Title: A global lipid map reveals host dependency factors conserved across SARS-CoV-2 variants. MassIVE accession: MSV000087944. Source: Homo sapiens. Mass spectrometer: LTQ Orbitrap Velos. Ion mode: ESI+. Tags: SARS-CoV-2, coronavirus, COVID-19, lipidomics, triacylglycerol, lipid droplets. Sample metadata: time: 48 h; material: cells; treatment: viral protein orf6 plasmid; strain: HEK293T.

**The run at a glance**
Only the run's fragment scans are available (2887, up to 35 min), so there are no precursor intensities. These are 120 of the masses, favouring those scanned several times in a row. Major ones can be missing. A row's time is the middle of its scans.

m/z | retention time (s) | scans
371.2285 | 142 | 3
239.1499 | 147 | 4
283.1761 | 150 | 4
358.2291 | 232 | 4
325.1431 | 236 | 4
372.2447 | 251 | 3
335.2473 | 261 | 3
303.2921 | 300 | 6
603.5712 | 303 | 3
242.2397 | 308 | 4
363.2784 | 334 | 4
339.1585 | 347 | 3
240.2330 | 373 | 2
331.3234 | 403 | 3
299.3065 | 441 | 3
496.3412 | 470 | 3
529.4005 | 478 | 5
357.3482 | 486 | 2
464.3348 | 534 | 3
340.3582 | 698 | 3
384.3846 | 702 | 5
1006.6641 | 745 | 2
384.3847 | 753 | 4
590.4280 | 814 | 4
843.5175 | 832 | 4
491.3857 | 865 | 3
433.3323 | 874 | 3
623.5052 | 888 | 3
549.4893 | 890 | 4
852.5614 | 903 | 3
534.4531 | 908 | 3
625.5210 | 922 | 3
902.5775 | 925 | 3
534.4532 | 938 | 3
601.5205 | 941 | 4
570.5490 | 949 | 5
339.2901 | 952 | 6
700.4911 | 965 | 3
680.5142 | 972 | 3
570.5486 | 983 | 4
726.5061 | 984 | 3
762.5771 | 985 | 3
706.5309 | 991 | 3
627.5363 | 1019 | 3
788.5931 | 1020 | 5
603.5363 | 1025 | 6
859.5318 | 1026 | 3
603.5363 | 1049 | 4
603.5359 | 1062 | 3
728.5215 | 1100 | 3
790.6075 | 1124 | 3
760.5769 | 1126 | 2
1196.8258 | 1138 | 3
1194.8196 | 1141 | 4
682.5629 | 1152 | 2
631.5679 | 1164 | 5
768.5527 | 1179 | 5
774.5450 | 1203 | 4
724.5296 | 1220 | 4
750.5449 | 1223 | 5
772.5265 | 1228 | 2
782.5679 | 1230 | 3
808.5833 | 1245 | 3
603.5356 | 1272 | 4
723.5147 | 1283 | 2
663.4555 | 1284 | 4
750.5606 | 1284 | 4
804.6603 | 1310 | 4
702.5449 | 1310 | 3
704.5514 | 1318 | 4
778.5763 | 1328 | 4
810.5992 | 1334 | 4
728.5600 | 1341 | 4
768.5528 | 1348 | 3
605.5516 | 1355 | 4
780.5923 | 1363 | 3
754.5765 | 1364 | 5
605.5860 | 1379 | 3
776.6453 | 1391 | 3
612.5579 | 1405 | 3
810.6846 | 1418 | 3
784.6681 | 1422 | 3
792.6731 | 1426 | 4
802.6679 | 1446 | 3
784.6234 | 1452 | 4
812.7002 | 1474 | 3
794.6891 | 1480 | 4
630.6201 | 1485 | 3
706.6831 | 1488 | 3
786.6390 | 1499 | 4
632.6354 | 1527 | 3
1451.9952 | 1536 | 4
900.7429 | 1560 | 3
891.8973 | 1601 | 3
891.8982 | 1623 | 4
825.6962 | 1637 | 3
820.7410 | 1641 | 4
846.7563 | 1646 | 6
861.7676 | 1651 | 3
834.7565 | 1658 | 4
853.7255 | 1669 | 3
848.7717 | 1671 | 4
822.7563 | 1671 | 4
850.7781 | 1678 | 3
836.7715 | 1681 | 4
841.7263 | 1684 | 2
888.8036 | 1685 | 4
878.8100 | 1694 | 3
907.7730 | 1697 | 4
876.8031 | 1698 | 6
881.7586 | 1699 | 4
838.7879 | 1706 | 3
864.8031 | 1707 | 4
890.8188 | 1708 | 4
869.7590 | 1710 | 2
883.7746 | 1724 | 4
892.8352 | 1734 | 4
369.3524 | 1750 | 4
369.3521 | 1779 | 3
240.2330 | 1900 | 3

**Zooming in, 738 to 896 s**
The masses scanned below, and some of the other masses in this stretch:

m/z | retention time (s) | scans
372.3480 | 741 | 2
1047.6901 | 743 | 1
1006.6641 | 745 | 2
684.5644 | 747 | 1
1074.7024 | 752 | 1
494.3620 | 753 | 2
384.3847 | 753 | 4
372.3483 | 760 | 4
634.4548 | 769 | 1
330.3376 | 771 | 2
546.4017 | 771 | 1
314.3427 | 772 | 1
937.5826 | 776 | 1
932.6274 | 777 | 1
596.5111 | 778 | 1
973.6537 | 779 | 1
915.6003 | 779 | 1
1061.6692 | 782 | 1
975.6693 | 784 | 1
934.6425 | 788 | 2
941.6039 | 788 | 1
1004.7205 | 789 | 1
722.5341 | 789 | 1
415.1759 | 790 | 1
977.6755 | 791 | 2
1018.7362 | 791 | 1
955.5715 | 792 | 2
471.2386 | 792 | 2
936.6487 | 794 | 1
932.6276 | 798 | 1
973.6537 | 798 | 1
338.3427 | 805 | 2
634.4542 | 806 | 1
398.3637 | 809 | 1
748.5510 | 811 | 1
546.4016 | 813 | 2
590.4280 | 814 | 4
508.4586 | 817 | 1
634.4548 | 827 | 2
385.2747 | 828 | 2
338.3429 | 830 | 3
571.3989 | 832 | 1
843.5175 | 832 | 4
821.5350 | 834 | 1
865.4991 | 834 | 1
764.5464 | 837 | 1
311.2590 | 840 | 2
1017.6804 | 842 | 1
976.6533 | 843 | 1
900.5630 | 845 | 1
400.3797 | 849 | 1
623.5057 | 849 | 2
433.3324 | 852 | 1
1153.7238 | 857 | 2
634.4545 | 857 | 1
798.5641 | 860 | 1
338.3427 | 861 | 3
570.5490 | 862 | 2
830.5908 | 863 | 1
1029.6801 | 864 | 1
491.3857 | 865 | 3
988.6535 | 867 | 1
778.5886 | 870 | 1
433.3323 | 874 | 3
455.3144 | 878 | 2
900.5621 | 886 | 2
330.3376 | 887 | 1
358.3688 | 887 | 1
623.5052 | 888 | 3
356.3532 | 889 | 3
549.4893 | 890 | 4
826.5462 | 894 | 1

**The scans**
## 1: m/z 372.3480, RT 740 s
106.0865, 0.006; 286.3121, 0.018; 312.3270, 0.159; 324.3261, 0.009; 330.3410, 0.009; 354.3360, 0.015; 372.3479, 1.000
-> Composition C22H46NO3+; not identified further. (p = 0.99).
Annotated peaks:
- m/z 286.3121 C18H40NO+
- m/z 312.3270 C20H42NO+
- m/z 324.3261 C21H42NO+
- m/z 372.3479 C22H46NO3+ (precursor)

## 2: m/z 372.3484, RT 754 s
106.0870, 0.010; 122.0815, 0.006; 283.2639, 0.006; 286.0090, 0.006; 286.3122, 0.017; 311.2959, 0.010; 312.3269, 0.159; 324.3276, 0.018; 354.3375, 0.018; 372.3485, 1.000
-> Composition C22H46NO3+; not identified further. (p = 1.00).
Annotated peaks:
- m/z 106.0870 C4H12NO2+
- m/z 286.3122 C18H40NO+
- m/z 311.2959 C20H39O2+
- m/z 312.3269 C20H42NO+
- m/z 324.3276 C21H42NO+
- m/z 354.3375 C22H44NO2+
- m/z 372.3485 C22H46NO3+ (precursor)
Ranked candidates for C22H45NO3 [M+H]+:
- N,N-bis(2-hydroxyethyl)octadec-9-en-1-amine oxide, CCCCCCCCC=CCCCCCCCC[N+]([O-])(CCO)CCO (0.24)
- something else (0.76)

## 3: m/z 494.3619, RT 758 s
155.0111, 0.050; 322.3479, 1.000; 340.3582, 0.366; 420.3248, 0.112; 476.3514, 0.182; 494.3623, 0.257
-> Lipid LPE O-20:1 (C25H52NO6P, [M+H]+); chains and positions are not fixed. (p = 0.91).
Annotated peaks:
- m/z 155.0111 C3H8O5P+
- m/z 322.3479 C22H44N+
- m/z 340.3582 C22H46NO+
- m/z 420.3248 C22H47NO4P+
- m/z 476.3514 C25H51NO5P+
- m/z 494.3623 C25H53NO6P+ (precursor)

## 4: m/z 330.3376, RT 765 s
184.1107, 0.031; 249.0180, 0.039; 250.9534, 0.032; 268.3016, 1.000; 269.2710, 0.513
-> Composition C20H44NO2+; not identified further. (p = 0.94).
Annotated peaks:
- m/z 268.3016 C18H38N+

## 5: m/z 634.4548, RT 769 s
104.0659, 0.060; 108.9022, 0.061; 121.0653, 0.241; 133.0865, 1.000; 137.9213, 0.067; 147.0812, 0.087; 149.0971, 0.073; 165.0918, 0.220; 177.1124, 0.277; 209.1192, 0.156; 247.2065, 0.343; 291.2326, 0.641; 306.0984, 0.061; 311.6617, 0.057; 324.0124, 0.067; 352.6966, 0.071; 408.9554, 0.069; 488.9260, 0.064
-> [M+NH4]+ of C33H60O10: Nonoxynol-9, CCCCCCCCCc1ccc(OCCOCCOCCOCCOCCOCCOCCOCCOCCO)cc1, or an isomer much like it. (p = 0.97).
Annotated peaks:
- m/z 121.0653 C8H9O+
- m/z 133.0865 C6H13O3+
- m/z 147.0812 C10H11O+
- m/z 149.0971 C10H13O+
- m/z 165.0918 C10H13O2+
- m/z 177.1124 C8H17O4+
- m/z 247.2065 C17H27O+
- m/z 291.2326 C19H31O2+
Ranked candidates for C33H60O10 [M+NH4]+:
- Nonoxynol-9, CCCCCCCCCc1ccc(OCCOCCOCCOCCOCCOCCOCCOCCOCCO)cc1 (0.32)
- CCC(C)CC(C)(CC)c1ccc(OCCOCCOCCOCCOCCOCCOCCOCCOCCO)cc1 (0.06)
- CCC(C)CCC(CC)c1ccc(OCCOCCOCCOCCOCCOCCOCCOCCOCCO)cc1 (0.05)
- CCCCCCC(C)(C)c1ccc(OCCOCCOCCOCCOCCOCCOCCOCCOCCO)cc1 (0.04)
- something else (0.53)

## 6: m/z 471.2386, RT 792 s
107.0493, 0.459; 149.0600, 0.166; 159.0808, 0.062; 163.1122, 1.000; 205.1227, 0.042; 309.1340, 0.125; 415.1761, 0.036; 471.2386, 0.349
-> Composition C27H35O7+; not identified further. (p = 0.97).
Annotated peaks:
- m/z 107.0493 C7H7O+
- m/z 149.0600 C9H9O2+
- m/z 159.0808 C11H11O+
- m/z 163.1122 C11H15O+
- m/z 205.1227 C13H17O2+
- m/z 309.1340 C16H21O6+
- m/z 471.2386 C27H35O7+ (precursor)

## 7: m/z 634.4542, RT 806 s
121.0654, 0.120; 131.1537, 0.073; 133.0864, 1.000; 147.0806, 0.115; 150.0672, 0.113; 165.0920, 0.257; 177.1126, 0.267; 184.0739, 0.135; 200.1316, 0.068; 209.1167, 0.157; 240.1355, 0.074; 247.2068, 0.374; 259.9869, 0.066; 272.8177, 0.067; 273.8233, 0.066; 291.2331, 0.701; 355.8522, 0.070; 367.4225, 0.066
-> [M+NH4]+ of C33H60O10: Nonoxynol-9, CCCCCCCCCc1ccc(OCCOCCOCCOCCOCCOCCOCCOCCOCCO)cc1, or an isomer much like it. (p = 0.96). Class: Phenol ethers.
Annotated peaks:
- m/z 121.0654 C8H9O+
- m/z 133.0864 C6H13O3+
- m/z 147.0806 C10H11O+
- m/z 150.0672 C9H10O2+•
- m/z 165.0920 C10H13O2+
- m/z 177.1126 C8H17O4+
- m/z 247.2068 C17H27O+
- m/z 291.2331 C19H31O2+
Ranked candidates for C33H60O10 [M+NH4]+:
- Nonoxynol-9, CCCCCCCCCc1ccc(OCCOCCOCCOCCOCCOCCOCCOCCOCCO)cc1 (0.32)
- CCC(C)CC(C)(CC)c1ccc(OCCOCCOCCOCCOCCOCCOCCOCCOCCO)cc1 (0.06)
- CCC(C)CCC(CC)c1ccc(OCCOCCOCCOCCOCCOCCOCCOCCOCCO)cc1 (0.05)
- CCCCCCC(C)(C)c1ccc(OCCOCCOCCOCCOCCOCCOCCOCCOCCO)cc1 (0.04)
- something else (0.53)

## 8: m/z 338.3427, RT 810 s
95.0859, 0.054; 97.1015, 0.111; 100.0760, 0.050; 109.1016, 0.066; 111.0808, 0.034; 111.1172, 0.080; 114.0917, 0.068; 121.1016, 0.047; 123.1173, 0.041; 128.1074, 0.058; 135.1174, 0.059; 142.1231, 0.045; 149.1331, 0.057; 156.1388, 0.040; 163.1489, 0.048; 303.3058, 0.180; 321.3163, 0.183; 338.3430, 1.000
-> Lipid FA 22:1 amide (C22H43NO, [M+H]+), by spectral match.
Annotated peaks:
- m/z 97.1015 C7H13+
- m/z 109.1016 C8H13+
- m/z 111.1172 C8H15+
- m/z 114.0917 C6H12NO+
- m/z 121.1016 C9H13+
- m/z 123.1173 C9H15+
- m/z 128.1074 C7H14NO+
- m/z 135.1174 C10H15+
- m/z 142.1231 C8H16NO+
- m/z 149.1331 C11H17+
- m/z 156.1388 C9H18NO+
- m/z 163.1489 C12H19+
- m/z 303.3058 C22H39+
- m/z 321.3163 C22H41O+
- m/z 338.3430 C22H44NO+ (precursor)

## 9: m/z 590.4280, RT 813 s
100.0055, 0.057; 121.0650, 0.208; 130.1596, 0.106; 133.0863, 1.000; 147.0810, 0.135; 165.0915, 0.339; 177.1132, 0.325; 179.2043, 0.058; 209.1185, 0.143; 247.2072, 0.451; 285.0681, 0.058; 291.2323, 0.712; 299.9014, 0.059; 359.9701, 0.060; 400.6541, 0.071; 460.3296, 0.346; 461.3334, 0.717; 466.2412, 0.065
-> Composition C31H60NO9+; not identified further. (p = 0.99).
Annotated peaks:
- m/z 121.0650 C8H9O+
- m/z 147.0810 C10H11O+
- m/z 165.0915 C10H13O2+
- m/z 209.1185 C12H17O3+
- m/z 247.2072 C17H27O+
- m/z 291.2323 C19H31O2+
- m/z 460.3296 C24H46NO7+

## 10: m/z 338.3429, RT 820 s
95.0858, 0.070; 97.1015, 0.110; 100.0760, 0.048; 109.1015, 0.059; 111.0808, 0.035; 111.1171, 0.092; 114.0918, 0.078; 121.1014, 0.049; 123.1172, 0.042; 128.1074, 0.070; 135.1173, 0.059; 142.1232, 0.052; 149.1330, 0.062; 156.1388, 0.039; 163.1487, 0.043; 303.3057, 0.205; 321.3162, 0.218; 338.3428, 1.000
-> Lipid FA 22:1 amide (C22H43NO, [M+H]+), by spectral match.
Annotated peaks:
- m/z 97.1015 C7H13+
- m/z 109.1015 C8H13+
- m/z 111.1171 C8H15+
- m/z 114.0918 C6H12NO+
- m/z 121.1014 C9H13+
- m/z 123.1172 C9H15+
- m/z 128.1074 C7H14NO+
- m/z 135.1173 C10H15+
- m/z 142.1232 C8H16NO+
- m/z 149.1330 C11H17+
- m/z 156.1388 C9H18NO+
- m/z 163.1487 C12H19+
- m/z 303.3057 C22H39+
- m/z 321.3162 C22H41O+
- m/z 338.3428 C22H44NO+ (precursor)

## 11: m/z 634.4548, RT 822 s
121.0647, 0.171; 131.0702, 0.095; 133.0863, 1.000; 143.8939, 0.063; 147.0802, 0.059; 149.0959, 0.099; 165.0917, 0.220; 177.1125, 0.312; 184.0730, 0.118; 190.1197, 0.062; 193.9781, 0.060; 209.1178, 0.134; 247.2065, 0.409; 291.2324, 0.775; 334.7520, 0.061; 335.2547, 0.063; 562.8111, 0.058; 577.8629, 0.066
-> [M+NH4]+ of C33H60O10: Nonoxynol-9, CCCCCCCCCc1ccc(OCCOCCOCCOCCOCCOCCOCCOCCOCCO)cc1, or an isomer much like it. (p = 0.98). Class: Phenol ethers.
Annotated peaks:
- m/z 121.0647 C8H9O+
- m/z 131.0702 C6H11O3+
- m/z 133.0863 C6H13O3+
- m/z 147.0802 C10H11O+
- m/z 149.0959 C10H13O+
- m/z 165.0917 C10H13O2+
- m/z 177.1125 C8H17O4+
- m/z 209.1178 C12H17O3+
- m/z 247.2065 C17H27O+
- m/z 291.2324 C19H31O2+
Ranked candidates for C33H60O10 [M+NH4]+:
- Nonoxynol-9, CCCCCCCCCc1ccc(OCCOCCOCCOCCOCCOCCOCCOCCOCCO)cc1 (0.32)
- CCC(C)CC(C)(CC)c1ccc(OCCOCCOCCOCCOCCOCCOCCOCCOCCO)cc1 (0.06)
- CCC(C)CCC(CC)c1ccc(OCCOCCOCCOCCOCCOCCOCCOCCOCCO)cc1 (0.05)
- CCCCCCC(C)(C)c1ccc(OCCOCCOCCOCCOCCOCCOCCOCCOCCO)cc1 (0.04)
- something else (0.53)

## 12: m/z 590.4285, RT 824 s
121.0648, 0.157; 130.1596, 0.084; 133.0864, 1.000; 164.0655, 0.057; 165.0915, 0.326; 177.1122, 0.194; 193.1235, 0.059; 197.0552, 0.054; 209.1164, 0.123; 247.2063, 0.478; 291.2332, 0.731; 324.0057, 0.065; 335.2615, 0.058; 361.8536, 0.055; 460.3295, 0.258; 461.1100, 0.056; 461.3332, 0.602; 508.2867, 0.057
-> Composition C31H60NO9+; not identified further. (p = 0.99).
Annotated peaks:
- m/z 121.0648 C8H9O+
- m/z 165.0915 C10H13O2+
- m/z 193.1235 C12H17O2+
- m/z 247.2063 C17H27O+
- m/z 291.2332 C19H31O2+
- m/z 460.3295 C24H46NO7+

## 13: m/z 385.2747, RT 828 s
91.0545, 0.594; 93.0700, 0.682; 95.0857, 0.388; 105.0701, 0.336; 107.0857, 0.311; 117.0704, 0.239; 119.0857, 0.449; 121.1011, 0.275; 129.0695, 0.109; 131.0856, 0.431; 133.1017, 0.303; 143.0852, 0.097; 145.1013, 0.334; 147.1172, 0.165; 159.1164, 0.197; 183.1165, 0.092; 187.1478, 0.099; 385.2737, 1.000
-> Composition C25H37O3+; not identified further. (p = 1.00).
Annotated peaks:
- m/z 91.0545 C7H7+
- m/z 93.0700 C7H9+
- m/z 95.0857 C7H11+
- m/z 105.0701 C8H9+
- m/z 107.0857 C8H11+
- m/z 117.0704 C9H9+
- m/z 119.0857 C9H11+
- m/z 121.1011 C9H13+
- m/z 129.0695 C10H9+
- m/z 131.0856 C10H11+
- m/z 133.1017 C10H13+
- m/z 143.0852 C11H11+
- m/z 145.1013 C11H13+
- m/z 147.1172 C11H15+
- m/z 159.1164 C12H15+
- m/z 183.1165 C14H15+
- m/z 187.1478 C14H19+
- m/z 385.2737 C25H37O3+ (precursor)

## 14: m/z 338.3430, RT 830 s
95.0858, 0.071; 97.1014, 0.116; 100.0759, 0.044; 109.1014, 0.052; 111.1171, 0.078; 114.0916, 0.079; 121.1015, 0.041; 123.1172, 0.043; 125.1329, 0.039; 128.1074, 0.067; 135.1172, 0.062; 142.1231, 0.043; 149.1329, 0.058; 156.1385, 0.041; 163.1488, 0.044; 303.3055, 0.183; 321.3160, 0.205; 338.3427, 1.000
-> [M+H]+ of FA 22:1 amide, C22H43NO; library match, given at the level the spectrum supports. Belongs to fatty acid amide.
Annotated peaks:
- m/z 97.1014 C7H13+
- m/z 109.1014 C8H13+
- m/z 111.1171 C8H15+
- m/z 114.0916 C6H12NO+
- m/z 121.1015 C9H13+
- m/z 123.1172 C9H15+
- m/z 125.1329 C9H17+
- m/z 128.1074 C7H14NO+
- m/z 135.1172 C10H15+
- m/z 142.1231 C8H16NO+
- m/z 149.1329 C11H17+
- m/z 156.1385 C9H18NO+
- m/z 163.1488 C12H19+
- m/z 303.3055 C22H39+
- m/z 321.3160 C22H41O+
- m/z 338.3427 C22H44NO+ (precursor)

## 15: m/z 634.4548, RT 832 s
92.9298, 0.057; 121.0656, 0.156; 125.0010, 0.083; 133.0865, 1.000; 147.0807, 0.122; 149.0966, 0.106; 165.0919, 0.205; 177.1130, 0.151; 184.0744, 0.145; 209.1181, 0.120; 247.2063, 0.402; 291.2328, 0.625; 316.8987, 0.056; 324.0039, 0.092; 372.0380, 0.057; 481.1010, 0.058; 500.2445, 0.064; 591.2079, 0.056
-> [M+NH4]+ of C33H60O10: Nonoxynol-9, CCCCCCCCCc1ccc(OCCOCCOCCOCCOCCOCCOCCOCCOCCO)cc1, or an isomer much like it. (p = 0.97). Class: Phenol ethers.
Annotated peaks:
- m/z 121.0656 C8H9O+
- m/z 133.0865 C6H13O3+
- m/z 147.0807 C10H11O+
- m/z 149.0966 C10H13O+
- m/z 165.0919 C10H13O2+
- m/z 177.1130 C8H17O4+
- m/z 209.1181 C12H17O3+
- m/z 247.2063 C17H27O+
- m/z 291.2328 C19H31O2+
Ranked candidates for C33H60O10 [M+NH4]+:
- Nonoxynol-9, CCCCCCCCCc1ccc(OCCOCCOCCOCCOCCOCCOCCOCCOCCO)cc1 (0.32)
- CCC(C)CC(C)(CC)c1ccc(OCCOCCOCCOCCOCCOCCOCCOCCOCCO)cc1 (0.06)
- CCC(C)CCC(CC)c1ccc(OCCOCCOCCOCCOCCOCCOCCOCCOCCO)cc1 (0.05)
- CCCCCCC(C)(C)c1ccc(OCCOCCOCCOCCOCCOCCOCCOCCOCCO)cc1 (0.04)
- something else (0.53)

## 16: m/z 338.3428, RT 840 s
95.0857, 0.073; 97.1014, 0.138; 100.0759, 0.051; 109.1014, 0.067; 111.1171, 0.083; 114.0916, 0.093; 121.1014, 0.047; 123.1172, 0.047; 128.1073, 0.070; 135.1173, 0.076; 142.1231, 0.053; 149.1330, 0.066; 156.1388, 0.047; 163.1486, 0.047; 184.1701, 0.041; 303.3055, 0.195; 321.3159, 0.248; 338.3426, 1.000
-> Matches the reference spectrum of FA 22:1 amide: C22H43NO, ion [M+H]+. Compound class: fatty acid amide.
Annotated peaks:
- m/z 97.1014 C7H13+
- m/z 109.1014 C8H13+
- m/z 111.1171 C8H15+
- m/z 114.0916 C6H12NO+
- m/z 121.1014 C9H13+
- m/z 123.1172 C9H15+
- m/z 128.1073 C7H14NO+
- m/z 135.1173 C10H15+
- m/z 142.1231 C8H16NO+
- m/z 149.1330 C11H17+
- m/z 156.1388 C9H18NO+
- m/z 163.1486 C12H19+
- m/z 184.1701 C11H22NO+
- m/z 303.3055 C22H39+
- m/z 321.3159 C22H41O+
- m/z 338.3426 C22H44NO+ (precursor)

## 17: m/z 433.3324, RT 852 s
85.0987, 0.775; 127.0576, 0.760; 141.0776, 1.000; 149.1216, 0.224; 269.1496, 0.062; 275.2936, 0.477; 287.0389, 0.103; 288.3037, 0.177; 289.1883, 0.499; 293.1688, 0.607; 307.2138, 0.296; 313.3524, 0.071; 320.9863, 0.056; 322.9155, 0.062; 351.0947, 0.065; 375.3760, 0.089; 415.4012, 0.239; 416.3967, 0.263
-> Tentative composition C27H45O4+. This scan alone may not settle the call. Some main peaks are unassigned, so the spectrum may be mixed.

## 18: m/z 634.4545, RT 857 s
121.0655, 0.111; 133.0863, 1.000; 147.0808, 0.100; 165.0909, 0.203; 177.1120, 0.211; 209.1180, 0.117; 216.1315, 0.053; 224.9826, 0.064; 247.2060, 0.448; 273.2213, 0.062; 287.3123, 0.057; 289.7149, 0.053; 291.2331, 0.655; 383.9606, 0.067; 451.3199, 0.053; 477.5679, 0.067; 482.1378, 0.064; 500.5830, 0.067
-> [M+NH4]+ of C33H60O10: Nonoxynol-9, CCCCCCCCCc1ccc(OCCOCCOCCOCCOCCOCCOCCOCCOCCO)cc1, or an isomer much like it. (p = 0.96). Class: Phenol ethers.
Annotated peaks:
- m/z 121.0655 C8H9O+
- m/z 133.0863 C6H13O3+
- m/z 147.0808 C10H11O+
- m/z 165.0909 C10H13O2+
- m/z 177.1120 C8H17O4+
- m/z 209.1180 C12H17O3+
- m/z 247.2060 C17H27O+
- m/z 273.2213 C19H29O+
- m/z 291.2331 C19H31O2+
Ranked candidates for C33H60O10 [M+NH4]+:
- Nonoxynol-9, CCCCCCCCCc1ccc(OCCOCCOCCOCCOCCOCCOCCOCCOCCO)cc1 (0.32)
- CCC(C)CC(C)(CC)c1ccc(OCCOCCOCCOCCOCCOCCOCCOCCOCCO)cc1 (0.06)
- CCC(C)CCC(CC)c1ccc(OCCOCCOCCOCCOCCOCCOCCOCCOCCO)cc1 (0.05)
- CCCCCCC(C)(C)c1ccc(OCCOCCOCCOCCOCCOCCOCCOCCOCCO)cc1 (0.04)
- something else (0.53)

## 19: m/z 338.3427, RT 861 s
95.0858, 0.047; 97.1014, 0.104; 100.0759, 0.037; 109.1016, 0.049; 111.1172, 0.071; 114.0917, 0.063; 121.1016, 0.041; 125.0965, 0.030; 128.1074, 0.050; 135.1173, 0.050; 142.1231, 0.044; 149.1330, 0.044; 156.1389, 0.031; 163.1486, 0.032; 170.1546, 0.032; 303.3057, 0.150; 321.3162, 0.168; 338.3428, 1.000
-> [M+H]+ of FA 22:1 amide, C22H43NO; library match, given at the level the spectrum supports. The chain is known only by its carbons and double bonds.
Annotated peaks:
- m/z 95.0858 C7H11+
- m/z 97.1014 C7H13+
- m/z 100.0759 C5H10NO+
- m/z 109.1016 C8H13+
- m/z 111.1172 C8H15+
- m/z 114.0917 C6H12NO+
- m/z 121.1016 C9H13+
- m/z 125.0965 C8H13O+
- m/z 128.1074 C7H14NO+
- m/z 135.1173 C10H15+
- m/z 142.1231 C8H16NO+
- m/z 149.1330 C11H17+
- m/z 156.1389 C9H18NO+
- m/z 163.1486 C12H19+
- m/z 170.1546 C10H20NO+
- m/z 303.3057 C22H39+
- m/z 321.3162 C22H41O+
- m/z 338.3428 C22H44NO+ (precursor)

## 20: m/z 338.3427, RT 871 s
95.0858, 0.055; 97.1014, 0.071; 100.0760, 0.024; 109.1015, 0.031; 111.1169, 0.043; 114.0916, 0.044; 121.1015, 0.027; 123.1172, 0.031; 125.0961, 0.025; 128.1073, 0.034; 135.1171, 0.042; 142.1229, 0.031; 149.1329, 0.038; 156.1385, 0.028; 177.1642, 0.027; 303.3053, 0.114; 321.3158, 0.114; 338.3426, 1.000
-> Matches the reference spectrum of FA 22:1 amide: C22H43NO, ion [M+H]+.
Annotated peaks:
- m/z 95.0858 C7H11+
- m/z 97.1014 C7H13+
- m/z 100.0760 C5H10NO+
- m/z 109.1015 C8H13+
- m/z 111.1169 C8H15+
- m/z 114.0916 C6H12NO+
- m/z 121.1015 C9H13+
- m/z 123.1172 C9H15+
- m/z 125.0961 C8H13O+
- m/z 128.1073 C7H14NO+
- m/z 135.1171 C10H15+
- m/z 142.1229 C8H16NO+
- m/z 149.1329 C11H17+
- m/z 156.1385 C9H18NO+
- m/z 177.1642 C13H21+
- m/z 303.3053 C22H39+
- m/z 321.3158 C22H41O+
- m/z 338.3426 C22H44NO+ (precursor)

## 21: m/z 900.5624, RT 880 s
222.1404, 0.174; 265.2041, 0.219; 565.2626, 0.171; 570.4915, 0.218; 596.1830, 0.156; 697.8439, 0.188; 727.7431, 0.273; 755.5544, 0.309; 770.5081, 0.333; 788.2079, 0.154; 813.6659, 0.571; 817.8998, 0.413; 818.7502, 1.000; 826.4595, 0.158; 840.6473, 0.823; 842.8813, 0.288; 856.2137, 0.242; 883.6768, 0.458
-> Tentative composition C47H83NO13P+. This scan alone may not settle the call. Some main peaks are unassigned, so the spectrum may be mixed.

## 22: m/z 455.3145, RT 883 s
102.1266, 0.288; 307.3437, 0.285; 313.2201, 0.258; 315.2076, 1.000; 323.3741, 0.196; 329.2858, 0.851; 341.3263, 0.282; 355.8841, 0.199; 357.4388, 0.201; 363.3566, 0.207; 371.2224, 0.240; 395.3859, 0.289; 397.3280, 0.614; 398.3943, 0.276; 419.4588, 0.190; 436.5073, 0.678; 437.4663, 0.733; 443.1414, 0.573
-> Tentative composition C27H44NaO4+. Another ion of the same compound would help confirm this. Some main peaks are unassigned, so the spectrum may be mixed.

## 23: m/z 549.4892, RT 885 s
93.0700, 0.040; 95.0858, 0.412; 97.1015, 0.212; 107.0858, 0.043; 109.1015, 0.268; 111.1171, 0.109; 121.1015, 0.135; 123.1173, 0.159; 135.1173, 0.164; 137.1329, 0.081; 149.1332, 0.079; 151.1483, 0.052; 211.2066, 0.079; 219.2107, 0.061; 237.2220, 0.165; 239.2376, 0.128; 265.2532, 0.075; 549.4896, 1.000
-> Ion C35H65O4+, likely [M+H-H2O]+ of C35H66O5; structure open. (p = 0.92). Class: Glycerolipids.
Annotated peaks:
- m/z 93.0700 C7H9+
- m/z 95.0858 C7H11+
- m/z 97.1015 C7H13+
- m/z 107.0858 C8H11+
- m/z 109.1015 C8H13+
- m/z 111.1171 C8H15+
- m/z 121.1015 C9H13+
- m/z 123.1173 C9H15+
- m/z 135.1173 C10H15+
- m/z 137.1329 C10H17+
- m/z 149.1332 C11H17+
- m/z 151.1483 C11H19+
- m/z 211.2066 C14H27O+
- m/z 219.2107 C16H27+
- m/z 237.2220 C16H29O+
- m/z 239.2376 C16H31O+
- m/z 265.2532 C18H33O+
- m/z 549.4896 C35H65O4+ (precursor)

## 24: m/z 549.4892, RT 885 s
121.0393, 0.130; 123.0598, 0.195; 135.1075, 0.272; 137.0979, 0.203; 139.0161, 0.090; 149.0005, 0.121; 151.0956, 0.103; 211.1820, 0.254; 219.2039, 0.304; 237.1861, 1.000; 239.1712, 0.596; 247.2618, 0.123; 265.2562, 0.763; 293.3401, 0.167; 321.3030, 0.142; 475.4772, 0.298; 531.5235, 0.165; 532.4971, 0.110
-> Tentative composition C35H65O4+. Some main peaks are unassigned, so the spectrum may be mixed.

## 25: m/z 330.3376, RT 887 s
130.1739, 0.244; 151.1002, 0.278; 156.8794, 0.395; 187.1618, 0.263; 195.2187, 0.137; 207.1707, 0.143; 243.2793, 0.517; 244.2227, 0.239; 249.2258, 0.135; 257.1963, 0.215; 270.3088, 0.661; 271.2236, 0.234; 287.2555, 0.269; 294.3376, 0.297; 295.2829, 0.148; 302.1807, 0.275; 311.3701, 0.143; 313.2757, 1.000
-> Tentative composition C20H44NO2+. Some main peaks are unassigned, so the spectrum may be mixed.

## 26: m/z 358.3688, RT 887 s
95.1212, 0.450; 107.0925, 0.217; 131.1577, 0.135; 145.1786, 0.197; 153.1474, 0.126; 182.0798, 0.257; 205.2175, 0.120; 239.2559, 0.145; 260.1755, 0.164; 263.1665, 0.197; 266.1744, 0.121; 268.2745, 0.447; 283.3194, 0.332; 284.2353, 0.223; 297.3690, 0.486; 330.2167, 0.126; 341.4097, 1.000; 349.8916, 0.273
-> Tentative composition C22H48NO2+.

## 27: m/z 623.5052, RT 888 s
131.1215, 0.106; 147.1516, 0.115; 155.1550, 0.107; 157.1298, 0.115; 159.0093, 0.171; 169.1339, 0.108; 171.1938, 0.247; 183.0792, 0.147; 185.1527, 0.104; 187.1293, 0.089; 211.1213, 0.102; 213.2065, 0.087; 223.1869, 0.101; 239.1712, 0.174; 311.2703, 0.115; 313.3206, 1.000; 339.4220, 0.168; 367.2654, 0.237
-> Composition C41H67O4+; not identified further. This scan alone may not settle the call. Some main peaks are unassigned, so the spectrum may be mixed.

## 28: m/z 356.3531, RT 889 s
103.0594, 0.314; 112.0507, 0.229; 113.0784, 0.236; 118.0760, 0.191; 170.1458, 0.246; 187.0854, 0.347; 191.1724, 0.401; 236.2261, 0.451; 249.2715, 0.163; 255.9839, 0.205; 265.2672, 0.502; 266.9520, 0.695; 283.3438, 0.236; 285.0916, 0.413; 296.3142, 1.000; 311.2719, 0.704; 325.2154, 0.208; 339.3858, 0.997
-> Composition C22H46NO2+; not identified further. Some main peaks are unassigned, so the spectrum may be mixed.

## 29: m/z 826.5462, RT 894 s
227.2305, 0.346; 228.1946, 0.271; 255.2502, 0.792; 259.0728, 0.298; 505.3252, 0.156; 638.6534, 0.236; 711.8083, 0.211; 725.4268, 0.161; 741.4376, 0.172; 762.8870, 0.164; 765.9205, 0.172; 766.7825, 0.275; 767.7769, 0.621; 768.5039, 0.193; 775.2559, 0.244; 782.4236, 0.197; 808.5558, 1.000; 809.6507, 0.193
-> Tentative composition C41H81NO13P+. Another ion of the same compound would help confirm this. Some main peaks are unassigned, so the spectrum may be mixed.

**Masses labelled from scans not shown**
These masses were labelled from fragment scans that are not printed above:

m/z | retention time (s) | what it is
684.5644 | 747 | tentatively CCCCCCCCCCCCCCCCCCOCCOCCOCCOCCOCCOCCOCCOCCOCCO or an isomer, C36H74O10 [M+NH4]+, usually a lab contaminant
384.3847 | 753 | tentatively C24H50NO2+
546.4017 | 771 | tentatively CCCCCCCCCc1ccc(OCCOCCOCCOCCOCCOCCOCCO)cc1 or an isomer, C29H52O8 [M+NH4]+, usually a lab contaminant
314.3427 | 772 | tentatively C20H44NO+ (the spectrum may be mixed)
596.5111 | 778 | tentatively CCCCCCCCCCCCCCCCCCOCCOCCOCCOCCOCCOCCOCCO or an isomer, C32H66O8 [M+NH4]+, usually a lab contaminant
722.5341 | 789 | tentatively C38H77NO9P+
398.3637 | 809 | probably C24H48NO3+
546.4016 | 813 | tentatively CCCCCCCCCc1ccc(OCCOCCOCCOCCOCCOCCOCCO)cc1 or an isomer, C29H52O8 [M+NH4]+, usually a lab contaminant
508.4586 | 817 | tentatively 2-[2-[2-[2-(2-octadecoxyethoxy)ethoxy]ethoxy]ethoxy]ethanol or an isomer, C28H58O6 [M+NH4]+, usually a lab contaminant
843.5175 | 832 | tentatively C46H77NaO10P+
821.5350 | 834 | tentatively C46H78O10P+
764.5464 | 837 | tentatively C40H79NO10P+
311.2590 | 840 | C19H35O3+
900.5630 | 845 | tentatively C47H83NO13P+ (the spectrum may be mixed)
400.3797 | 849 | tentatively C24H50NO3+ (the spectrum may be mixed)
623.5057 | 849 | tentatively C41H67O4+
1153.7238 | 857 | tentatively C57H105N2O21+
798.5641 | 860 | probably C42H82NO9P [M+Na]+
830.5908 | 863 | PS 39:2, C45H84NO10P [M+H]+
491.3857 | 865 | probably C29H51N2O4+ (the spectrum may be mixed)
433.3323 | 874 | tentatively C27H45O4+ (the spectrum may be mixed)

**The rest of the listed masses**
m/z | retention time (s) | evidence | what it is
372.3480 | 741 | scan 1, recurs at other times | C22H46NO3+ (perhaps background, or a peak's tail)
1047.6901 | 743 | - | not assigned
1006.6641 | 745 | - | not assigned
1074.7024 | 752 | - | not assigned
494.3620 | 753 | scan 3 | LPE O-20:1, C25H52NO6P [M+H]+
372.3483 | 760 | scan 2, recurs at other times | C22H46NO3+ (perhaps background, or a peak's tail)
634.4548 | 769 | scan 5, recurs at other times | Nonoxynol-9 or an isomer, C33H60O10 [M+NH4]+, usually a lab contaminant (perhaps background, or a peak's tail)
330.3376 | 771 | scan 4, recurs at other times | C20H44NO2+ (perhaps background, or a peak's tail)
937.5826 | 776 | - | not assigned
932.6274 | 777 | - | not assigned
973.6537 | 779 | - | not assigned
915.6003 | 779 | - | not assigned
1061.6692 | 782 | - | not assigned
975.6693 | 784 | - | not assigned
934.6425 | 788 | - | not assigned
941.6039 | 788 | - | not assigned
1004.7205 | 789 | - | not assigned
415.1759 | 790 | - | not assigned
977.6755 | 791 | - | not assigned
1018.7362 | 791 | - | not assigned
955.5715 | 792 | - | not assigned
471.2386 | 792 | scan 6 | C27H35O7+
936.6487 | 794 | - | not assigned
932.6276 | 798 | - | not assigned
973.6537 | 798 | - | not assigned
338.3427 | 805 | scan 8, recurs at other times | putatively FA 22:1 amide, C22H43NO [M+H]+, usually a lab contaminant (perhaps background, or a peak's tail)
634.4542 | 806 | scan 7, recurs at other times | Nonoxynol-9 or an isomer, C33H60O10 [M+NH4]+, usually a lab contaminant (perhaps background, or a peak's tail)
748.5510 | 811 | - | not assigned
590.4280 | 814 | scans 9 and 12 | C31H60NO9+
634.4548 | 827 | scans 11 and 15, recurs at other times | Nonoxynol-9 or an isomer, C33H60O10 [M+NH4]+, usually a lab contaminant (perhaps background, or a peak's tail)
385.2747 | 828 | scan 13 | C25H37O3+
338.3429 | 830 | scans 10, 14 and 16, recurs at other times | putatively FA 22:1 amide, C22H43NO [M+H]+, usually a lab contaminant (perhaps background, or a peak's tail)
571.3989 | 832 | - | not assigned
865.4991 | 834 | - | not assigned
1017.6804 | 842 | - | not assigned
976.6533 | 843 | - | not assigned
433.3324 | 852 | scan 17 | tentatively C27H45O4+ (the spectrum may be mixed)
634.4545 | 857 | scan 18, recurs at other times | Nonoxynol-9 or an isomer, C33H60O10 [M+NH4]+, usually a lab contaminant (perhaps background, or a peak's tail)
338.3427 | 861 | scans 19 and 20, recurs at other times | putatively FA 22:1 amide, C22H43NO [M+H]+, usually a lab contaminant (perhaps background, or a peak's tail)
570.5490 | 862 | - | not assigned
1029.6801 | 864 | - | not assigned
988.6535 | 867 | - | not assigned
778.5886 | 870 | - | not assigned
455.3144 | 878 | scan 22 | tentatively C27H44NaO4+ (the spectrum may be mixed)
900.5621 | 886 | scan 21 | tentatively C47H83NO13P+ (the spectrum may be mixed)
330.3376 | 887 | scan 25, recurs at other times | tentatively C20H44NO2+ (the spectrum may be mixed) (perhaps background, or a peak's tail)
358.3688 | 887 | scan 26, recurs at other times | tentatively C22H48NO2+ (perhaps background, or a peak's tail)
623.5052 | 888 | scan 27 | probably C41H67O4+ (the spectrum may be mixed)
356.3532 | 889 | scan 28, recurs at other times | probably C22H46NO2+ (the spectrum may be mixed) (perhaps background, or a peak's tail)
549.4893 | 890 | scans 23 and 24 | probably C35H66O5 [M+H-H2O]+
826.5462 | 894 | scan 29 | tentatively C41H81NO13P+ (the spectrum may be mixed)